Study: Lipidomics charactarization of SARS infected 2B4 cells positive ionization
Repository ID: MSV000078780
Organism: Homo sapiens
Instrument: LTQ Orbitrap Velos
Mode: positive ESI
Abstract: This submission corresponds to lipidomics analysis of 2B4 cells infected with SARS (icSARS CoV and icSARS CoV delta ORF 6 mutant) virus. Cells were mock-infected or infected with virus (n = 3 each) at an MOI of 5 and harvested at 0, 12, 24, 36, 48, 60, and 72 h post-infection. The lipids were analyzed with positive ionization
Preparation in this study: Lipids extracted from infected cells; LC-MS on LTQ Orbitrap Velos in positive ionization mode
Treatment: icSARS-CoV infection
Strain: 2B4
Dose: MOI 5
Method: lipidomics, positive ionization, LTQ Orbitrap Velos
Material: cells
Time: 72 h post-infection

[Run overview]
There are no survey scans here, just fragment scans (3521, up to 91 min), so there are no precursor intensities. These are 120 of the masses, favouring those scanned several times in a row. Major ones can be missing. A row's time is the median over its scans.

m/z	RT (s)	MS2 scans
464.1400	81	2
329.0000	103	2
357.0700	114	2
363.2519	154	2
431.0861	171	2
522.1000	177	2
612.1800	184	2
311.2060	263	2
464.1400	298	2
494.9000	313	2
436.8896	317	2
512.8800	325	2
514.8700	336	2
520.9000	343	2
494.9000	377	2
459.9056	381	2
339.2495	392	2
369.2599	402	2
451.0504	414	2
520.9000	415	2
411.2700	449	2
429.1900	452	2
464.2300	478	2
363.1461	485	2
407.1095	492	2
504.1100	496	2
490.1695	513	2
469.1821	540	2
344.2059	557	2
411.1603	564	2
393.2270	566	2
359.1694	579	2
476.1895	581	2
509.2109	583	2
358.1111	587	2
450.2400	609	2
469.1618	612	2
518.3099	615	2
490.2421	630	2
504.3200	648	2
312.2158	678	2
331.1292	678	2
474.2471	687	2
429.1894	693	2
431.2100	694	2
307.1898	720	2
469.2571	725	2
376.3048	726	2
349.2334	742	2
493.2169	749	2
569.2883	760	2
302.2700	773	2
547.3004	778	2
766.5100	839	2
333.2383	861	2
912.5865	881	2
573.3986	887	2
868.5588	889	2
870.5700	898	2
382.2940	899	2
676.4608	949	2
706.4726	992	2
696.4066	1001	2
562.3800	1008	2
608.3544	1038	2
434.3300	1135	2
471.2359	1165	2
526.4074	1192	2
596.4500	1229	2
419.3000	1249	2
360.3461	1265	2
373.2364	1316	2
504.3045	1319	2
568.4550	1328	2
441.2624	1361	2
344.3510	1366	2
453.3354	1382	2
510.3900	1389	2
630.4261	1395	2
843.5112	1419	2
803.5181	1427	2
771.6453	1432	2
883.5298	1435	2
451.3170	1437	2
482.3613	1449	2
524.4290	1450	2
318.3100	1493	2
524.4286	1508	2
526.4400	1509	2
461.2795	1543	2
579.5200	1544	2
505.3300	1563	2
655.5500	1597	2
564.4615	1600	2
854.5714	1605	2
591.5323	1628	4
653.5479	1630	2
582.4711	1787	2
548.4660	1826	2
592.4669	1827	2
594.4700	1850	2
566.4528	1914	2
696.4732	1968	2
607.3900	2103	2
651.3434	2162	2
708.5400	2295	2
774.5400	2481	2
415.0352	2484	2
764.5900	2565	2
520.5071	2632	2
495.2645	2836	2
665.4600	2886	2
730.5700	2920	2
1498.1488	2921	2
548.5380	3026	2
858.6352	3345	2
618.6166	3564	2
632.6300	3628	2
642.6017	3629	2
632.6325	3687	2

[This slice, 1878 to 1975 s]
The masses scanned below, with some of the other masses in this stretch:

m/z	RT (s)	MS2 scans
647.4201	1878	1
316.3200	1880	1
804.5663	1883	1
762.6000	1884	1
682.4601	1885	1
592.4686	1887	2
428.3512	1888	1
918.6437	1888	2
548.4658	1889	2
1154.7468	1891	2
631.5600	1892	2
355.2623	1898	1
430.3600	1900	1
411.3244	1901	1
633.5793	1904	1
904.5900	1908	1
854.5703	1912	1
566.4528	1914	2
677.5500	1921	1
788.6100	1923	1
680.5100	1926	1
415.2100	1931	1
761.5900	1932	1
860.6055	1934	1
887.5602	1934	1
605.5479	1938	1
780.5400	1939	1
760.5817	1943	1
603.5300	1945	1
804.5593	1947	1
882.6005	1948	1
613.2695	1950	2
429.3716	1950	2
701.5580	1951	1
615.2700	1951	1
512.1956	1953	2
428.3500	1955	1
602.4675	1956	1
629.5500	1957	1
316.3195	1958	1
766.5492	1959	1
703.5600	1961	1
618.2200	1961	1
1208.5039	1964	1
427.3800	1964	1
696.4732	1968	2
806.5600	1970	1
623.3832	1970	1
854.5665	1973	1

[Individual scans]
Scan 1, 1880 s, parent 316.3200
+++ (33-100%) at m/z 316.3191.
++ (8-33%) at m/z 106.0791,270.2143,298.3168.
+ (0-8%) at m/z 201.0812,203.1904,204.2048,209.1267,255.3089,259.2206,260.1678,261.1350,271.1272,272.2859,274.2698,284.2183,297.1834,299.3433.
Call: Ion formula probably C19H42NO2+.

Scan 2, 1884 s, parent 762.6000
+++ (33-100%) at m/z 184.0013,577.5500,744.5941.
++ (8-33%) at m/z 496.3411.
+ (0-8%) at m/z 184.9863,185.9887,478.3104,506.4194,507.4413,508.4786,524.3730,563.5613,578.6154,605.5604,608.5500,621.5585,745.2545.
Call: Ion formula probably C42H85NO8P+. This scan alone may not settle the call.

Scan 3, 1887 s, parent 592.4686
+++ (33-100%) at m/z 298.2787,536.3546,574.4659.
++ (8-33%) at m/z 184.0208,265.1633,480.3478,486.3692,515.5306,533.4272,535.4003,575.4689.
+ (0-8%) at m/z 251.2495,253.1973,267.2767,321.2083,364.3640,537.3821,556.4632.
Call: The ion is C32H67NO6P+. This scan alone may not settle the call.

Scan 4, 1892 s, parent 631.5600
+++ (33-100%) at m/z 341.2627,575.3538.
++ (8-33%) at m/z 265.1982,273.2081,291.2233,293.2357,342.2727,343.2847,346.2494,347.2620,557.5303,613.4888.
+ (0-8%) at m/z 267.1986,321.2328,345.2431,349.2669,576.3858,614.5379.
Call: The ion is C41H75O4+. This scan alone may not settle the call. Some main peaks are unassigned, so the spectrum may be mixed.

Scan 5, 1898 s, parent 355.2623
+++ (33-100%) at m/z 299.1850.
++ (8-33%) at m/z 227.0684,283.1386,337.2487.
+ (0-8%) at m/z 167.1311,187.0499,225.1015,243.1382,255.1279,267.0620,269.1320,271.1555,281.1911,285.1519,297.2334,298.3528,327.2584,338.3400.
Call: Ion formula probably C24H35O2+. This scan alone may not settle the call. Some main peaks are unassigned, so the spectrum may be mixed.

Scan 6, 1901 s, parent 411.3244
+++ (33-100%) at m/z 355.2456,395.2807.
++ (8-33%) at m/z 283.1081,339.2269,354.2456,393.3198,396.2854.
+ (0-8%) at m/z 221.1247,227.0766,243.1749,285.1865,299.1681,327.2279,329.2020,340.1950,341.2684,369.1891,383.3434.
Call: Ion formula probably C28H43O2+. This scan alone may not settle the call. Some main peaks are unassigned, so the spectrum may be mixed.

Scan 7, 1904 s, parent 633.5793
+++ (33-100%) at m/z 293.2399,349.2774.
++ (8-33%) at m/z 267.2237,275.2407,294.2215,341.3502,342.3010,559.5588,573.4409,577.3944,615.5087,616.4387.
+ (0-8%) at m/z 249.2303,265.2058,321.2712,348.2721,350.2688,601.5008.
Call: Ion formula probably C41H77O4+. This scan alone may not settle the call.

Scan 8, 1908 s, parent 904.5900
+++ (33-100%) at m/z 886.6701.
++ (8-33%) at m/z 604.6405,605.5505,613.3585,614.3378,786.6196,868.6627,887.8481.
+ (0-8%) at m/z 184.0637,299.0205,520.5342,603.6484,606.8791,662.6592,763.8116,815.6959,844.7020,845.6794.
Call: Ion formula probably C47H87NO13P+. This scan alone may not settle the call. Some main peaks are unassigned, so the spectrum may be mixed.

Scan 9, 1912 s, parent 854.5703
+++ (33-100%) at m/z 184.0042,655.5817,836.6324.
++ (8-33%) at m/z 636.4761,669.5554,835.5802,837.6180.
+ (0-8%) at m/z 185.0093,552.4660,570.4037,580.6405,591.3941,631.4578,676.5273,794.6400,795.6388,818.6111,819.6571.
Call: Ion formula probably C50H81NO8P+. This scan alone may not settle the call.

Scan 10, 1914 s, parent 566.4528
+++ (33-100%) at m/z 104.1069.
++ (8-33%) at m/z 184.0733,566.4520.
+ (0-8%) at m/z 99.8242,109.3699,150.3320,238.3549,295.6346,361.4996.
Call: Ion C30H65NO6P+, likely [M+H]+ of C30H64NO6P; structure open. Likely class: Glycerophospholipids.
Fragment ions: 566.4520 C30H65NO6P+ (precursor); 184.0733 C5H15NO4P+; 104.1069 C5H14NO+

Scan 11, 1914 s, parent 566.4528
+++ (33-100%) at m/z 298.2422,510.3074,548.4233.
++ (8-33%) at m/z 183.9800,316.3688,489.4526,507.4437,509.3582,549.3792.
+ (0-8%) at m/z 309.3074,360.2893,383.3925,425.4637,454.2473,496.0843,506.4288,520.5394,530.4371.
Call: The ion is C30H65NO6P+. This scan alone may not settle the call.

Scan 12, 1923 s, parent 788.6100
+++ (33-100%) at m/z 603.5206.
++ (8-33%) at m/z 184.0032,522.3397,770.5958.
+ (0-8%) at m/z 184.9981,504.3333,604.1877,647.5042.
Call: A weak lead: PC 36:1, C44H86NO8P, [M+H]+. This scan alone may not settle the call.

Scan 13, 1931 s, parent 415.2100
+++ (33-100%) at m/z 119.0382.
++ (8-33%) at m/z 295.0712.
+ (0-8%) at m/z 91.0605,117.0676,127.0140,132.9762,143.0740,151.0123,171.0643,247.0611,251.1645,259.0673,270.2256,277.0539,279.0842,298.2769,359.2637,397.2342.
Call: Ion formula probably C24H31O6+. This scan alone may not settle the call. Some main peaks are unassigned, so the spectrum may be mixed.

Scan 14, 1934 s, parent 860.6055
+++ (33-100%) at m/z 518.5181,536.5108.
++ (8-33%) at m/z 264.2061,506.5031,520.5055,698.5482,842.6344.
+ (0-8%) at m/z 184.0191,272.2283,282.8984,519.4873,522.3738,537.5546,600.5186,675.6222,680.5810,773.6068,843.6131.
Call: Ion formula probably C46H86NO13+. This scan alone may not settle the call.

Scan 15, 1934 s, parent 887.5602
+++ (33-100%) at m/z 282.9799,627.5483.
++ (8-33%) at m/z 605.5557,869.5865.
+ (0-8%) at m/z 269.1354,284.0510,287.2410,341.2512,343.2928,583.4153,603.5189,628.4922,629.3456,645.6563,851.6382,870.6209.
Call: Ion C45H85NaO13P+, likely [M+Na]+ of C45H85O13P; structure open. This scan alone may not settle the call.

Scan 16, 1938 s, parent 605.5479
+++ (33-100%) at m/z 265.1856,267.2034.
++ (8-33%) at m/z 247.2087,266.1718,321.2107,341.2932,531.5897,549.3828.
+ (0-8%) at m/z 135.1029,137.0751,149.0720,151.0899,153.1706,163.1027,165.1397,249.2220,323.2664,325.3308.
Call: The ion is C39H73O4+. This scan alone may not settle the call.

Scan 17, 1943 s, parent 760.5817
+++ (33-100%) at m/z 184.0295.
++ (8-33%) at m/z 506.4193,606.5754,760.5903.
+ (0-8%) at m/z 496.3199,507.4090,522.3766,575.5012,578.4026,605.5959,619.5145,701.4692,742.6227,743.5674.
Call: Ion formula probably C42H83NO8P+. This scan alone may not settle the call.

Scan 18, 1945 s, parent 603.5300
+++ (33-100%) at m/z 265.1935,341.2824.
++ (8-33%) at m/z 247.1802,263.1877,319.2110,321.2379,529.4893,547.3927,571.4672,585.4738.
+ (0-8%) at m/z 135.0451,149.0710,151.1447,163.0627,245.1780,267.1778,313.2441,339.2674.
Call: Ion formula probably C39H71O4+. This scan alone may not settle the call.

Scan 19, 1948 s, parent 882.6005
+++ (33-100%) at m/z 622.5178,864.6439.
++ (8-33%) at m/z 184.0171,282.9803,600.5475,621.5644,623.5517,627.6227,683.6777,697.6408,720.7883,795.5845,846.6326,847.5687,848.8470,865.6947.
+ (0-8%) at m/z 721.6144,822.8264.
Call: Ion formula probably C45H89NO13P+. This ion alone may not settle the call.
Fragment ions: 847.5687 C45H84O12P+ (H2O + NH3 lost); 721.6144 C41H85O9+; 623.5517 C39H76O3P+; 622.5178 C34H73NO6P+; 600.5475 C36H75NO3P+

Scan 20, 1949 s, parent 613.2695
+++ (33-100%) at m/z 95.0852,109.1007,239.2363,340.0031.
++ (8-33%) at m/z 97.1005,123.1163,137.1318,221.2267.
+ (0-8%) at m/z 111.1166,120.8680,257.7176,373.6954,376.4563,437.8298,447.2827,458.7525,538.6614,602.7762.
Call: Fragments with one fitting formula: 137.1318 C10H17+, 123.1163 C9H15+, 111.1166 C8H15+, 109.1007 C8H13+, 97.1005 C7H13+, 95.0852 C7H11+.

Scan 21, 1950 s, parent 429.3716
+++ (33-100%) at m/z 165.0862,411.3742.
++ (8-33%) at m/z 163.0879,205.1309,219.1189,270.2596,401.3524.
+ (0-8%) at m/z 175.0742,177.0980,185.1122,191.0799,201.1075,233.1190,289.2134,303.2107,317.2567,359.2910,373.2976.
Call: Ion formula probably C29H49O2+. Some main peaks are unassigned, so the spectrum may be mixed.

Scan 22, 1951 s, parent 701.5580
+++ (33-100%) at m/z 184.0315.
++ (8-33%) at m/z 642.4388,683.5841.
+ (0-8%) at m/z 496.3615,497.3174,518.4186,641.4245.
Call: Ion C39H78N2O6P+, likely [M+H]+ of C39H77N2O6P; structure open. Likely class: Sphingolipids. This scan alone may not settle the call.

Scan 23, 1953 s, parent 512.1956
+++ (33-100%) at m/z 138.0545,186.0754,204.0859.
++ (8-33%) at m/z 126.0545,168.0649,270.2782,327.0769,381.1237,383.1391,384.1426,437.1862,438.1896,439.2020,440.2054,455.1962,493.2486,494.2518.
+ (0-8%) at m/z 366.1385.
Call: Tentatively globo-H, CC(=O)NC1C(O)OC(CO)C(O)C1OC1OC(CO)C(O)C(O)C1OC1OC(C)C(O)C(O)C1O or a related isomer (C20H35NO15, [M+H-H2O]+). Likely class: Organooxygen compounds.
Fragment ions: 381.1237 C11H25O14+; 366.1385 C14H24NO10+; 204.0859 C8H14NO5+; 186.0754 C8H12NO4+; 168.0649 C8H10NO3+; 138.0545 C7H8NO2+; 126.0545 C6H8NO2+
Ranked candidates for C20H35NO15 [M+H-H2O]+: globo-H, CC(=O)NC1C(O)OC(CO)C(O)C1OC1OC(CO)C(O)C(O)C1OC1OC(C)C(O)C(O)C1O 15%; Glycan Le-X Trisaccharide, CC(=O)NC1C(O)OC(CO)C(OC2OC(CO)C(O)C(O)C2O)C1OC1OC(C)C(O)C(O)C1O 8%; Glycan Le-A Trisaccharide, CC(=O)NC1C(O)OC(CO)C(OC2OC(C)C(O)C(O)C2O)C1OC1OC(CO)C(O)C(O)C1O 6%; none of these 71%

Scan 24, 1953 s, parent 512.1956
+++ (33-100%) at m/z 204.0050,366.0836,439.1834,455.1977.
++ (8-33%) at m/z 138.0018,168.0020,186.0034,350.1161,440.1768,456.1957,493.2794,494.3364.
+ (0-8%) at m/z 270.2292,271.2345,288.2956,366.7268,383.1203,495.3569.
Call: The ion is C20H34NO14+. This scan alone may not settle the call.

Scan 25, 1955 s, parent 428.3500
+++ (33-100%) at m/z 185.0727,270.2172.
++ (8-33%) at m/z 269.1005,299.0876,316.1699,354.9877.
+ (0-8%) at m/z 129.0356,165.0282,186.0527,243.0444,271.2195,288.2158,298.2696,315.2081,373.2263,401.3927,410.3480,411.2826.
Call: Ion formula probably C28H46NO2+. This scan alone may not settle the call. Some main peaks are unassigned, so the spectrum may be mixed.

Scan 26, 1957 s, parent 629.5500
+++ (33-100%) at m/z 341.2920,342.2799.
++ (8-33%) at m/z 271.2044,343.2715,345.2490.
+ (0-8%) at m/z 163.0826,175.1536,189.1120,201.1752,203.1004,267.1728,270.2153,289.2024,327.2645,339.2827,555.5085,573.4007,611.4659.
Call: Ion formula probably C41H73O4+. This scan alone may not settle the call. Some main peaks are unassigned, so the spectrum may be mixed.

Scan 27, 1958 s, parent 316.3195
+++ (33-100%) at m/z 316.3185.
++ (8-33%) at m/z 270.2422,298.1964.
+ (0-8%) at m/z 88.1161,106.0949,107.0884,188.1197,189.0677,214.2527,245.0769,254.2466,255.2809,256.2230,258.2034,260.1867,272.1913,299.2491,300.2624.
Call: Ion formula probably C19H42NO2+. This scan alone may not settle the call.

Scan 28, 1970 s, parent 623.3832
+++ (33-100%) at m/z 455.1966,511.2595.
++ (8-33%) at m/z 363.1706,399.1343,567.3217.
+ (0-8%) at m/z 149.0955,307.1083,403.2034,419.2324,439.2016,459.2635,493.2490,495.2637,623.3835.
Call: Losses from the precursor: C4H8 to 567.3217. Ranked ion formulas (unconfirmed): C38H56O5P+ 0.28.

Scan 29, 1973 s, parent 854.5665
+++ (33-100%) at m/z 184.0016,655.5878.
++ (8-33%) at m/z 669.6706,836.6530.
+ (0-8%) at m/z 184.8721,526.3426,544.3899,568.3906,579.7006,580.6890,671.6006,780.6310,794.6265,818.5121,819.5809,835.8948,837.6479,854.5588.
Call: A weak lead: PC 42:10, C50H80NO8P, [M+H]+.

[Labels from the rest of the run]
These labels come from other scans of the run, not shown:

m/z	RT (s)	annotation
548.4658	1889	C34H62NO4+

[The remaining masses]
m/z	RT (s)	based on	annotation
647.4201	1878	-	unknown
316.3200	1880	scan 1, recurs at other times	tentatively C19H42NO2+ (perhaps background, or a peak's tail)
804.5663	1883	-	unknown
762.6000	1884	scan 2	tentatively C42H85NO8P+
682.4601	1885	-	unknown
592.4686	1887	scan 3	probably C32H67NO6P+
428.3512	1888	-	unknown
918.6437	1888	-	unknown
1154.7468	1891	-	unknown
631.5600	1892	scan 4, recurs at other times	probably C41H75O4+ (the spectrum may be mixed) (perhaps background, or a peak's tail)
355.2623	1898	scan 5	tentatively C24H35O2+ (the spectrum may be mixed)
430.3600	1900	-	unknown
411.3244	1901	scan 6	tentatively C28H43O2+ (the spectrum may be mixed)
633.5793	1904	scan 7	tentatively C41H77O4+
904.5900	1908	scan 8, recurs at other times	tentatively C47H87NO13P+ (the spectrum may be mixed) (perhaps background, or a peak's tail)
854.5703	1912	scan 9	tentatively C50H81NO8P+
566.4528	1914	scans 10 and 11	probably C30H64NO6P [M+H]+
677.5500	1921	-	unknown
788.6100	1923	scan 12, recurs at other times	tentatively PC 36:1, C44H86NO8P [M+H]+ (perhaps background, or a peak's tail)
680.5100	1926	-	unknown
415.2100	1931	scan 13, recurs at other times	tentatively C24H31O6+ (the spectrum may be mixed) (perhaps background, or a peak's tail)
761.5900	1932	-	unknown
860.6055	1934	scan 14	tentatively C46H86NO13+
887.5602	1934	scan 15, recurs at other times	probably C45H85O13P [M+Na]+ (perhaps background, or a peak's tail)
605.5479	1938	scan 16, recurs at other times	probably C39H73O4+ (perhaps background, or a peak's tail)
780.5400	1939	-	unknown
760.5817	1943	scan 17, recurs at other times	tentatively C42H83NO8P+ (perhaps background, or a peak's tail)
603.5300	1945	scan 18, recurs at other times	tentatively C39H71O4+ (perhaps background, or a peak's tail)
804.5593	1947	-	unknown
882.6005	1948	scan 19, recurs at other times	tentatively C45H89NO13P+ (perhaps background, or a peak's tail)
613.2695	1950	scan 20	unknown
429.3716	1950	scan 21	tentatively C29H49O2+ (the spectrum may be mixed)
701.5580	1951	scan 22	probably C39H77N2O6P [M+H]+
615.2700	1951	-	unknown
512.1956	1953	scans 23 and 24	tentatively globo-H or an isomer, C20H35NO15 [M+H-H2O]+
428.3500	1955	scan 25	tentatively C28H46NO2+ (the spectrum may be mixed)
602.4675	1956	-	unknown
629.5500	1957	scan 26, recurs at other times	tentatively C41H73O4+ (the spectrum may be mixed) (perhaps background, or a peak's tail)
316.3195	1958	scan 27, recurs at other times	tentatively C19H42NO2+ (perhaps background, or a peak's tail)
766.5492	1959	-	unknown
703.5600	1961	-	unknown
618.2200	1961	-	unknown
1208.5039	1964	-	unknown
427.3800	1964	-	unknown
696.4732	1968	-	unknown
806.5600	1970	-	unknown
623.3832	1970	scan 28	unknown
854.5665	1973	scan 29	tentatively PC 42:10, C50H80NO8P [M+H]+